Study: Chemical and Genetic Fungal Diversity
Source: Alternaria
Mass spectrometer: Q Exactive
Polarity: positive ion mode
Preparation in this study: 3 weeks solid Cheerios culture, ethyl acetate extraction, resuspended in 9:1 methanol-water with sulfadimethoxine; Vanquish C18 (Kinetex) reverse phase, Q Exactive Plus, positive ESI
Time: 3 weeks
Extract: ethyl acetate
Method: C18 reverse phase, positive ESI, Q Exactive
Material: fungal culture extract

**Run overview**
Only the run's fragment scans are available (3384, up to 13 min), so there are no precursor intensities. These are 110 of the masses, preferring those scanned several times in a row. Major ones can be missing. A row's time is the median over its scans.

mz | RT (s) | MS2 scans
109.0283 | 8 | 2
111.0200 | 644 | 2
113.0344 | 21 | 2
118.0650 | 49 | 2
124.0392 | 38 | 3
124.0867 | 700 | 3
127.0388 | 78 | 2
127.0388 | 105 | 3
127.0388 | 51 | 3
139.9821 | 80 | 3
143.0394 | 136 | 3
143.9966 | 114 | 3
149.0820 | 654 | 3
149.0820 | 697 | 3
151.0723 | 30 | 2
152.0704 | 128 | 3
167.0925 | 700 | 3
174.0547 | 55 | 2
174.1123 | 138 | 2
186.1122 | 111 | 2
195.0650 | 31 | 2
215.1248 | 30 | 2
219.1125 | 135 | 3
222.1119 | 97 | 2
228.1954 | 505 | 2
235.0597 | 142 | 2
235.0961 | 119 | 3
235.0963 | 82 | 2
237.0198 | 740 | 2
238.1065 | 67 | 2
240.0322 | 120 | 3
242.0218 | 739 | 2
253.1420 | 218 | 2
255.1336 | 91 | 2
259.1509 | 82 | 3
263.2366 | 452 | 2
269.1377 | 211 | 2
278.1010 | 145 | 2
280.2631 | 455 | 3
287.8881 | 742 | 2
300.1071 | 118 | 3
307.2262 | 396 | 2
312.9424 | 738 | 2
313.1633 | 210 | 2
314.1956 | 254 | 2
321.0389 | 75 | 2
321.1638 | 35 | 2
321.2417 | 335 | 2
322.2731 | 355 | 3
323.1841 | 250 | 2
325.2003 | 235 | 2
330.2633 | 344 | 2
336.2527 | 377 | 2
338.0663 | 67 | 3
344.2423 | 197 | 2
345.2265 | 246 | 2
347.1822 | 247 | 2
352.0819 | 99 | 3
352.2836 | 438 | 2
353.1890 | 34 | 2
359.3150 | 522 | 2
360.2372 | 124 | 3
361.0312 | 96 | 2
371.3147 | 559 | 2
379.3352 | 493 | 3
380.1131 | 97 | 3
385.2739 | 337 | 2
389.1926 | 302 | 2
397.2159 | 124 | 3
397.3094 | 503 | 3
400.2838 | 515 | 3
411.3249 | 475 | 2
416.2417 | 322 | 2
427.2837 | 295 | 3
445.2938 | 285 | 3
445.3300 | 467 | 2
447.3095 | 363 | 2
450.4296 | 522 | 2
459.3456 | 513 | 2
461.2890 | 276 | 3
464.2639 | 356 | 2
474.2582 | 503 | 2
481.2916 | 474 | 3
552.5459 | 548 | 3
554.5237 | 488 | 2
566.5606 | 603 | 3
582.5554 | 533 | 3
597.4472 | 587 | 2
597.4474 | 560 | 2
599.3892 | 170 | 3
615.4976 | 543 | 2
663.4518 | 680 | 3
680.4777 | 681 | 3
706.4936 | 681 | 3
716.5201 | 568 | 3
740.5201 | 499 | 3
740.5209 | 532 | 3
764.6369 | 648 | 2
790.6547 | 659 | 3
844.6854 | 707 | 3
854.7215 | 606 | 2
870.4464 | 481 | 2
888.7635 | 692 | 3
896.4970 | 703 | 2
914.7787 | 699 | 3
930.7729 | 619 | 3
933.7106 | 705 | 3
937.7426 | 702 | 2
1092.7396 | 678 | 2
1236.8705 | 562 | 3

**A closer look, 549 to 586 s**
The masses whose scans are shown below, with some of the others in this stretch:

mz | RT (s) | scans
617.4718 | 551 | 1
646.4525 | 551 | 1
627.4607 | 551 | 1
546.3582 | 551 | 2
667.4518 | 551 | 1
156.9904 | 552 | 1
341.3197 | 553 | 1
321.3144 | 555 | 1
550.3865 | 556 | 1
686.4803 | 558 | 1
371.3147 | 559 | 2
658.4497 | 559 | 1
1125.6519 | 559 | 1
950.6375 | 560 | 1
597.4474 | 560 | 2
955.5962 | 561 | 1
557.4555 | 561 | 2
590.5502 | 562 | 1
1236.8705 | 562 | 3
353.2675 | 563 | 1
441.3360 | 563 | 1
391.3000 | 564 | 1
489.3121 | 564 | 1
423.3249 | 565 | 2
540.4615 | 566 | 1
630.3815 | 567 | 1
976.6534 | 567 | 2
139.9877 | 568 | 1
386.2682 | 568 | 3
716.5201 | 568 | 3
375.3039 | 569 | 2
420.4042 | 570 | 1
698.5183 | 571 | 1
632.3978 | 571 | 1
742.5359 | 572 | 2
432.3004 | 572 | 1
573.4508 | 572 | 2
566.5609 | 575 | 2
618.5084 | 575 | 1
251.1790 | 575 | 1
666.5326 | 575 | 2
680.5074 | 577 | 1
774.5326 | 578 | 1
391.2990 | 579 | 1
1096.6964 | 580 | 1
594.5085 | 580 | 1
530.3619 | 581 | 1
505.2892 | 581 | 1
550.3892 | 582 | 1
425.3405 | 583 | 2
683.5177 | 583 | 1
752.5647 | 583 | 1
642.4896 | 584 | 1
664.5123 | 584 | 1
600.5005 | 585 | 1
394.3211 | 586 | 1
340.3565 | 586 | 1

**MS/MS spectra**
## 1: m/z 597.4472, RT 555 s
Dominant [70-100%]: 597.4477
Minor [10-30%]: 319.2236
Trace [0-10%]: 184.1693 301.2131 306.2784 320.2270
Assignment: Ion formula probably C36H62NaO5+.
Fragment ions: 319.2236: C18H32NaO3+ | 597.4477: precursor
Candidates for C36H62O5 [M+Na]+, with the chance of each: CCC=CCC=CCC(O)CCCCCCCCC(=O)OC(CC=CCC=CCC)CCCCCCCCC(=O)O (0.10) | CCC=CCCC(O)CC=CCCCCCCCC(=O)OC(CC=CCCCCCCCC(=O)O)CCC=CCC (0.05) | something else (0.85)

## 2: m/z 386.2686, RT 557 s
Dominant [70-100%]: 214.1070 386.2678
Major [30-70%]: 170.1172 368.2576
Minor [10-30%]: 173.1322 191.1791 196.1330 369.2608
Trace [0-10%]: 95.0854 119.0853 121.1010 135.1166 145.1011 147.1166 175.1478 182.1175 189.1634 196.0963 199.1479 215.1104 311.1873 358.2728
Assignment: C24H36NO3+; most likely C24H35NO3 as [M+H]+. No structure assigned.
Fragment ions: 95.0854: C7H11+ | 119.0853: C9H11+ | 135.1166: C10H15+ | 145.1011: C11H13+ | 147.1166: C11H15+ | 170.1172: C9H16NO2+ | 173.1322: C13H17+ | 175.1478: C13H19+ | 182.1175: C10H16NO2+ | 189.1634: C14H21+ | 191.1791: C14H23+ | 196.0963: C10H14NO3+ | 196.1330: C11H18NO2+ | 199.1479: C15H19+ | 358.2728: C23H36NO2+ | 368.2576: C24H34NO2+ | 386.2678: precursor

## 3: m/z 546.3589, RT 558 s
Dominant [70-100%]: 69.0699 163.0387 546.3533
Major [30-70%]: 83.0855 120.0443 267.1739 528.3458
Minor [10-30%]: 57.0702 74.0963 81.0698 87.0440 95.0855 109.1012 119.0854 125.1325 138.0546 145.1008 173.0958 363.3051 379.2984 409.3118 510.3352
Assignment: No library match. No confident formula. By mass alone: 145.1008 C11H13+, 138.0546 C7H8NO2+, 125.1325 C9H17+, 119.0854 C9H11+, 109.1012 C8H13+, 95.0855 C7H11+, 87.0440 C4H7O2+, 83.0855 C6H11+, 81.0698 C6H9+, 74.0963 C4H12N+, 69.0699 C5H9+, 57.0702 C4H9+.

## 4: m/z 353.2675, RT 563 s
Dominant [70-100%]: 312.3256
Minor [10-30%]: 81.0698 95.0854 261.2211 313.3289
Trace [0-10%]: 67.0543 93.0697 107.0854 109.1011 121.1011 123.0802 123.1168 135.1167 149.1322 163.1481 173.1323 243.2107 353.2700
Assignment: Ion formula C21H37O4+; adduct and structure open. Some main peaks are unassigned, so the spectrum may be mixed.

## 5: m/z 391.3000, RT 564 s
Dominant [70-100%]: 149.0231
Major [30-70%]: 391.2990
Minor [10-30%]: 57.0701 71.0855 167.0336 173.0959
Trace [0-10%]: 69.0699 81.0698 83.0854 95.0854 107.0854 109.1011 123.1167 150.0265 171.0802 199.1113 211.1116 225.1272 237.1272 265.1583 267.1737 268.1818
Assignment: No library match. No confident formula. By mass alone: 123.1167 C9H15+, 95.0854 C7H11+, 81.0698 C6H9+, 71.0855 C5H11+, 69.0699 C5H9+, 57.0701 C4H9+.

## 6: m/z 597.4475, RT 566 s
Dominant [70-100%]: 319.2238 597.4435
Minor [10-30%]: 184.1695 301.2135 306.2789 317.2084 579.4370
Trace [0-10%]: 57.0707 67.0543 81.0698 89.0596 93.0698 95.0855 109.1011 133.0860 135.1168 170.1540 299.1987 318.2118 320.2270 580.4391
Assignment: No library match. No confident formula. Mass differences fit H2O to 579.4370. By mass alone: 95.0855 C7H11+, 89.0596 C4H9O2+, 81.0698 C6H9+, 67.0543 C5H7+.

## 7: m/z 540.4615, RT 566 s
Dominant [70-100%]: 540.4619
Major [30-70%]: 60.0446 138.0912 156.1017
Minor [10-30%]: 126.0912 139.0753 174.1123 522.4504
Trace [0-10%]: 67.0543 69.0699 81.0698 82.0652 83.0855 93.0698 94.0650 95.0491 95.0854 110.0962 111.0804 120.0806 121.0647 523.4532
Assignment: Formula C32H61NO5 ([M+H]+), rings plus double bonds: 3. No structure assigned.
Fragment ions: 60.0446: C2H6NO+ | 67.0543: C5H7+ | 69.0699: C5H9+ | 81.0698: C6H9+ | 82.0652: C5H8N+ | 83.0855: C6H11+ | 93.0698: C7H9+ | 94.0650: C6H8N+ | 95.0491: C6H7O+ | 95.0854: C7H11+ | 110.0962: C7H12N+ | 111.0804: C7H11O+ | 120.0806: C8H10N+ | 121.0647: C8H9O+ | 126.0912: C7H12NO+ | 138.0912: C8H12NO+ | 139.0753: C8H11O2+ | 156.1017: C8H14NO2+ | 174.1123: C8H16NO3+ | 522.4504: C32H60NO4+ | 540.4619: precursor

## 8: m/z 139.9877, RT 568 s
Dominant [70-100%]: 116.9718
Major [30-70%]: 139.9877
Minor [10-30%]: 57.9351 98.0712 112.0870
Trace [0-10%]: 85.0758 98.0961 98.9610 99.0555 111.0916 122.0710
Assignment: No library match. No confident formula.

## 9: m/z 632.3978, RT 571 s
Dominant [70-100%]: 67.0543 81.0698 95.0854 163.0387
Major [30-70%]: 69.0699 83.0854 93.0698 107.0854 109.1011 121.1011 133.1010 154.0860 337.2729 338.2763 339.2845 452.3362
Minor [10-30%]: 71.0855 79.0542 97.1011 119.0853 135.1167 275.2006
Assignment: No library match. No confident formula. Mass differences fit C6H12O6 to 452.3362. By mass alone: 154.0860 C8H12NO2+, 135.1167 C10H15+, 133.1010 C10H13+, 119.0853 C9H11+, 109.1011 C8H13+, 107.0854 C8H11+, 97.1011 C7H13+, 95.0854 C7H11+, 93.0698 C7H9+, 83.0854 C6H11+, 81.0698 C6H9+, 79.0542 C6H7+, 71.0855 C5H11+, 69.0699 C5H9+, 67.0543 C5H7+.

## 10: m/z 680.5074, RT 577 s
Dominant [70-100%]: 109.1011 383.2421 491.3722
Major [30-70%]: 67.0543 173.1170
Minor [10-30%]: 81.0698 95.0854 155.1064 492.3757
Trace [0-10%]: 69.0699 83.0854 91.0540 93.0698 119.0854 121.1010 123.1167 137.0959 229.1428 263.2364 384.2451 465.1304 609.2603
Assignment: Ion formula probably C39H70NO8+.
Fragment ions: 67.0543: C5H7+ | 69.0699: C5H9+ | 81.0698: C6H9+ | 83.0854: C6H11+ | 91.0540: C7H7+ | 93.0698: C7H9+ | 95.0854: C7H11+ | 109.1011: C8H13+ | 119.0854: C9H11+ | 123.1167: C9H15+ | 137.0959: C9H13O+ | 155.1064: C9H15O2+ | 173.1170: C9H17O3+ | 229.1428: C12H21O4+ | 263.2364: C18H31O+ | 383.2421: C21H35O6+ | 491.3722: C30H51O5+

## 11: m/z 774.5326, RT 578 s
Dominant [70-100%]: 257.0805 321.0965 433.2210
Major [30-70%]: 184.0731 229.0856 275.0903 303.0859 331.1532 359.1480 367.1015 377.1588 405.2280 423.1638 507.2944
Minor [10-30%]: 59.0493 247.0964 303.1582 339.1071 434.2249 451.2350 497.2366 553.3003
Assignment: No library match. No confident formula. By mass alone: 59.0493 C3H7O+.

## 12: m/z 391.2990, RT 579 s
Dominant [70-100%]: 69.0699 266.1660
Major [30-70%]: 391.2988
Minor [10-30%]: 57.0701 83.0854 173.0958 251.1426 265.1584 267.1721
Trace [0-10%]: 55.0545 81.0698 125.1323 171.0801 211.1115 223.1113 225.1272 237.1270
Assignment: Ion formula probably C28H39O+. Another ion of the same compound would help confirm this.
Fragment ions: 57.0701: C4H9+ | 69.0699: C5H9+ | 81.0698: C6H9+ | 83.0854: C6H11+ | 125.1323: C9H17+ | 171.0801: C12H11O+ | 173.0958: C12H13O+ | 211.1115: C15H15O+ | 251.1426: C18H19O+ | 265.1584: C19H21O+ | 266.1660: C19H22O+• | 391.2988: precursor

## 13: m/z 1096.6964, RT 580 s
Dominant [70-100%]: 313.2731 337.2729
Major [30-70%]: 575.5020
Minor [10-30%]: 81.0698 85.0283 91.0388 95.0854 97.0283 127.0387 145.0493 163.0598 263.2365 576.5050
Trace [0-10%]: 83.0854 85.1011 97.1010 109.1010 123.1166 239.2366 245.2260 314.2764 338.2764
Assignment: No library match. No confident formula. By mass alone: 163.0598 C6H11O5+, 145.0493 C6H9O4+, 127.0387 C6H7O3+, 123.1166 C9H15+, 109.1010 C8H13+, 97.0283 C5H5O2+, 95.0854 C7H11+, 91.0388 C3H7O3+, 85.0283 C4H5O2+, 83.0854 C6H11+, 81.0698 C6H9+. Commonly read as 163.0598 (hexose oxonium), though other structures fit.

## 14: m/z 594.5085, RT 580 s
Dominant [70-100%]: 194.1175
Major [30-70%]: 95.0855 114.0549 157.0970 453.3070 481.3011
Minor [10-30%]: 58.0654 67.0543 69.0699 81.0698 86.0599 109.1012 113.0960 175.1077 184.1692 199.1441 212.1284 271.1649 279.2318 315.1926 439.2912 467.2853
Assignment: Ion formula probably C36H68NO5+. A better scan would help confirm this.
Fragment ions: 67.0543: C5H7+ | 69.0699: C5H9+ | 81.0698: C6H9+ | 95.0855: C7H11+ | 109.1012: C8H13+ | 113.0960: C7H13O+ | 184.1692: C11H22NO+ | 194.1175: C11H16NO2+ | 212.1284: C11H18NO3+ | 279.2318: C18H31O2+

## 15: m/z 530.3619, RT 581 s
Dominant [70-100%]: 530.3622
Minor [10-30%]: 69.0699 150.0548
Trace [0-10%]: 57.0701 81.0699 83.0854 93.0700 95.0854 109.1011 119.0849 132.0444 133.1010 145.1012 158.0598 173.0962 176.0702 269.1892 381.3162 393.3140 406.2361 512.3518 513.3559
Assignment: Level 4: C35H48NO3+.
Fragment ions: 57.0701: C4H9+ | 69.0699: C5H9+ | 81.0699: C6H9+ | 83.0854: C6H11+ | 93.0700: C7H9+ | 95.0854: C7H11+ | 109.1011: C8H13+ | 119.0849: C9H11+ | 132.0444: C8H6NO+ | 133.1010: C10H13+ | 145.1012: C11H13+ | 150.0548: C8H8NO2+ | 158.0598: C10H8NO+ | 173.0962: C12H13O+ | 176.0702: C10H10NO2+ | 269.1892: C19H25O+ | 393.3140: C28H41O+ | 406.2361: C26H32NO3+ | 512.3518: C35H46NO2+ | 530.3622: precursor

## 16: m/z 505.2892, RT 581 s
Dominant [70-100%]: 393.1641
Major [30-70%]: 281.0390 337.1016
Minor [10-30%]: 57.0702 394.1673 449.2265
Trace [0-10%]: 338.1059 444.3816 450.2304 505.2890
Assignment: Ion formula probably C29H46O3PS+.
Fragment ions: 57.0702: C4H9+ | 281.0390: C13H14O3PS+ | 337.1016: C17H22O3PS+ | 393.1641: C21H30O3PS+ | 449.2265: C25H38O3PS+ | 505.2890: precursor
Candidates for C29H45O3PS [M+H]+, with the chance of each: CSP(=O)(Oc1ccc(C(C)(C)C)cc1C(C)(C)C)Oc1ccc(C(C)(C)C)cc1C(C)(C)C (in silico) (0.16) | something else (0.84)

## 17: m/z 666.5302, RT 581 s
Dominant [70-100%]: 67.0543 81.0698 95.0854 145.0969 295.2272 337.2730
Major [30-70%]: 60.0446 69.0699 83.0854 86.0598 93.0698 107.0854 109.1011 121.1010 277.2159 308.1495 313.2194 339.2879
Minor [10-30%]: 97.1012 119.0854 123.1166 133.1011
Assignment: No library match. No confident formula. By mass alone: 145.0969 C6H13N2O2+, 133.1011 C10H13+, 123.1166 C9H15+, 119.0854 C9H11+, 109.1011 C8H13+, 107.0854 C8H11+, 97.1012 C7H13+, 95.0854 C7H11+, 93.0698 C7H9+, 86.0598 C4H8NO+, 83.0854 C6H11+, 81.0698 C6H9+, 69.0699 C5H9+, 67.0543 C5H7+, 60.0446 C2H6NO+.

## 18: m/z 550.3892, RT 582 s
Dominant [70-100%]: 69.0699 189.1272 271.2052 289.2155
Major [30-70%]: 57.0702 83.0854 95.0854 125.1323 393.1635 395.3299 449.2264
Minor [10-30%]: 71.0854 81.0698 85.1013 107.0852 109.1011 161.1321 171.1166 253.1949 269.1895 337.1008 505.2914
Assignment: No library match. Formula candidates: C35H52NO4+ 0.13. By mass alone: 171.1166 C13H15+, 161.1321 C12H17+, 125.1323 C9H17+, 109.1011 C8H13+, 107.0852 C8H11+, 95.0854 C7H11+, 85.1013 C6H13+, 83.0854 C6H11+, 81.0698 C6H9+, 71.0854 C5H11+, 69.0699 C5H9+, 57.0702 C4H9+.

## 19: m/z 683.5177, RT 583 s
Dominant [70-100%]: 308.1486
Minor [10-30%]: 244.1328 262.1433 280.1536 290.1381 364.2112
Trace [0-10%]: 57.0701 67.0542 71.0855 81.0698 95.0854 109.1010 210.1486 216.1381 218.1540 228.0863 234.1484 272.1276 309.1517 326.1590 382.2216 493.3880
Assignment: Ion formula probably C38H71N2O8+.
Fragment ions: 57.0701: C4H9+ | 67.0542: C5H7+ | 71.0855: C5H11+ | 95.0854: C7H11+ | 109.1010: C8H13+ | 210.1486: C12H20NO2+ | 216.1381: C14H18NO+ | 218.1540: C14H20NO+ | 234.1484: C14H20NO2+ | 244.1328: C15H18NO2+ | 262.1433: C15H20NO3+ | 272.1276: C16H18NO3+ | 280.1536: C15H22NO4+ | 290.1381: C16H20NO4+ | 308.1486: C16H22NO5+ | 326.1590: C16H24NO6+ | 364.2112: C20H30NO5+ | 382.2216: C20H32NO6+

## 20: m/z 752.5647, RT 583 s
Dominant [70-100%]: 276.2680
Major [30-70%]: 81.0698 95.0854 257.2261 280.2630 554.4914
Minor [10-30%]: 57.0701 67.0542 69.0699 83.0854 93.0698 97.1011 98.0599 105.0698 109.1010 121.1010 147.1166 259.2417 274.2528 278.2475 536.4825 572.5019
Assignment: A weak lead: HexCer 37:4;O3, C43H77NO9, [M+H]+.
Fragment ions: 57.0701: C4H9+ | 67.0542: C5H7+ | 69.0699: C5H9+ | 81.0698: C6H9+ | 83.0854: C6H11+ | 93.0698: C7H9+ | 95.0854: C7H11+ | 97.1011: C7H13+ | 98.0599: C5H8NO+ | 105.0698: C8H9+ | 109.1010: C8H13+ | 147.1166: C11H15+ | 257.2261: C19H29+ | 259.2417: C19H31+ | 274.2528: C19H32N+ | 276.2680: C19H34N+ | 278.2475: C18H32NO+ | 280.2630: C18H34NO+ | 554.4914: C37H64NO2+ | 572.5019: C37H66NO3+

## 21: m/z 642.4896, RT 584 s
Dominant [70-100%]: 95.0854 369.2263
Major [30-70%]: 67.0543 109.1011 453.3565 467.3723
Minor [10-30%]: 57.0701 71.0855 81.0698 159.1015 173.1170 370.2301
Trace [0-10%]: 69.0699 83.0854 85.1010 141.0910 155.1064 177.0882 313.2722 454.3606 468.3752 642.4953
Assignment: C36H68NO8+; most likely C36H64O8 as [M+NH4]+. No structure assigned. Class: Glycerolipids.
Fragment ions: 57.0701: C4H9+ | 67.0543: C5H7+ | 69.0699: C5H9+ | 71.0855: C5H11+ | 81.0698: C6H9+ | 83.0854: C6H11+ | 85.1010: C6H13+ | 95.0854: C7H11+ | 109.1011: C8H13+ | 141.0910: C8H13O2+ | 155.1064: C9H15O2+ | 159.1015: C8H15O3+ | 173.1170: C9H17O3+ | 313.2722: C19H37O3+ | 369.2263: C20H33O6+ | 453.3565: C27H49O5+ | 467.3723: C28H51O5+ | 642.4953: precursor

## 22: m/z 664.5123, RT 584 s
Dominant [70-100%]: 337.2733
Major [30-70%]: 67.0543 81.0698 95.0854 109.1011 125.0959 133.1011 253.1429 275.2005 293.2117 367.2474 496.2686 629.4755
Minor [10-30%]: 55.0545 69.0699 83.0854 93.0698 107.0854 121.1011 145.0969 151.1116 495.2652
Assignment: Ion formula probably C39H70NO7+.
Fragment ions: 55.0545: C4H7+ | 67.0543: C5H7+ | 69.0699: C5H9+ | 81.0698: C6H9+ | 83.0854: C6H11+ | 93.0698: C7H9+ | 95.0854: C7H11+ | 107.0854: C8H11+ | 109.1011: C8H13+ | 125.0959: C8H13O+ | 133.1011: C10H13+ | 151.1116: C10H15O+ | 253.1429: C14H21O4+ | 275.2005: C18H27O2+ | 293.2117: C18H29O3+ | 337.2733: C21H37O3+ | 367.2474: C21H35O5+ | 629.4755: C39H65O6+

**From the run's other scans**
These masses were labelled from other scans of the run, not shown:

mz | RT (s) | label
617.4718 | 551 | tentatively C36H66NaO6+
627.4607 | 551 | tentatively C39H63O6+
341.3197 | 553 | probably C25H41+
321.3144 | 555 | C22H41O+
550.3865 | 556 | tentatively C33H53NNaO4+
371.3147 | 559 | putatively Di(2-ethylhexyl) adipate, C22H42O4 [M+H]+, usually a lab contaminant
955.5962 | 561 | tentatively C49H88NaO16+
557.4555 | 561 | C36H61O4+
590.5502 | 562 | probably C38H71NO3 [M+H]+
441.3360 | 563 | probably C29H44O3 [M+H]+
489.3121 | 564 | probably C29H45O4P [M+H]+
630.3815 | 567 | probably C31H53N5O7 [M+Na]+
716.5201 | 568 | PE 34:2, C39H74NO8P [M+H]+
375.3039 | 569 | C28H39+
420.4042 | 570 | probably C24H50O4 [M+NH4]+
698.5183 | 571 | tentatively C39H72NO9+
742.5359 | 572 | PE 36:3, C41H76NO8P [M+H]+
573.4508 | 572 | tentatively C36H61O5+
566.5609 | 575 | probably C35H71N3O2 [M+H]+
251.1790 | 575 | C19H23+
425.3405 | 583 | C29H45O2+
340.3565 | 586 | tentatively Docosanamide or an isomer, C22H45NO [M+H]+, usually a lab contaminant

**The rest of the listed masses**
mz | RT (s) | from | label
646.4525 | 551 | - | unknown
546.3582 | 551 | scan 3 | unknown
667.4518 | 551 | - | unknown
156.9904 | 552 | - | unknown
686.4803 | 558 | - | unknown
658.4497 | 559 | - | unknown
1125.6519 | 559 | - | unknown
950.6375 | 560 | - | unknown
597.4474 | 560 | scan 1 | tentatively C36H62NaO5+
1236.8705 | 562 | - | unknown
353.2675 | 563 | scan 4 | probably C21H37O4+ (the spectrum may be mixed)
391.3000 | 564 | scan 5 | unknown
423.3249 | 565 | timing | probably [M+H-H2O]+ of the molecule that gives 441.3360 (C29H44O3)
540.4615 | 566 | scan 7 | probably C32H61NO5 [M+H]+
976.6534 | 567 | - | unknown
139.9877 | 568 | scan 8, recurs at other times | unknown (perhaps background, or a peak's tail)
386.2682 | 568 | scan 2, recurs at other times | probably C24H35NO3 [M+H]+ (perhaps background, or a peak's tail)
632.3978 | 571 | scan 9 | unknown
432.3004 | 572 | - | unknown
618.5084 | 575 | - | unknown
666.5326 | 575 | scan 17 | unknown
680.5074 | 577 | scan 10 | tentatively C39H70NO8+
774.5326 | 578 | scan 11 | unknown
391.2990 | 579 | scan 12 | tentatively C28H39O+
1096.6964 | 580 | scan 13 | unknown
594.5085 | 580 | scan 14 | tentatively C36H68NO5+
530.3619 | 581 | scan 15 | C35H48NO3+
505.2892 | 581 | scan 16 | tentatively C29H46O3PS+
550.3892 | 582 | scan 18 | unknown
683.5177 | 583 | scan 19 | tentatively C38H71N2O8+
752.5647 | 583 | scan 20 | tentatively HexCer 37:4;O3, C43H77NO9 [M+H]+
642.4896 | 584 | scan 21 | probably C36H64O8 [M+NH4]+
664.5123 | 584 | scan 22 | tentatively C39H70NO7+
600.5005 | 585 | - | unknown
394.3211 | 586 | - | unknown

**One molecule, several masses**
- At 563 s, 2 masses probably come from one molecule, C29H44O3: 441.3360 [M+H]+ and 423.3249 [M+H-H2O]+.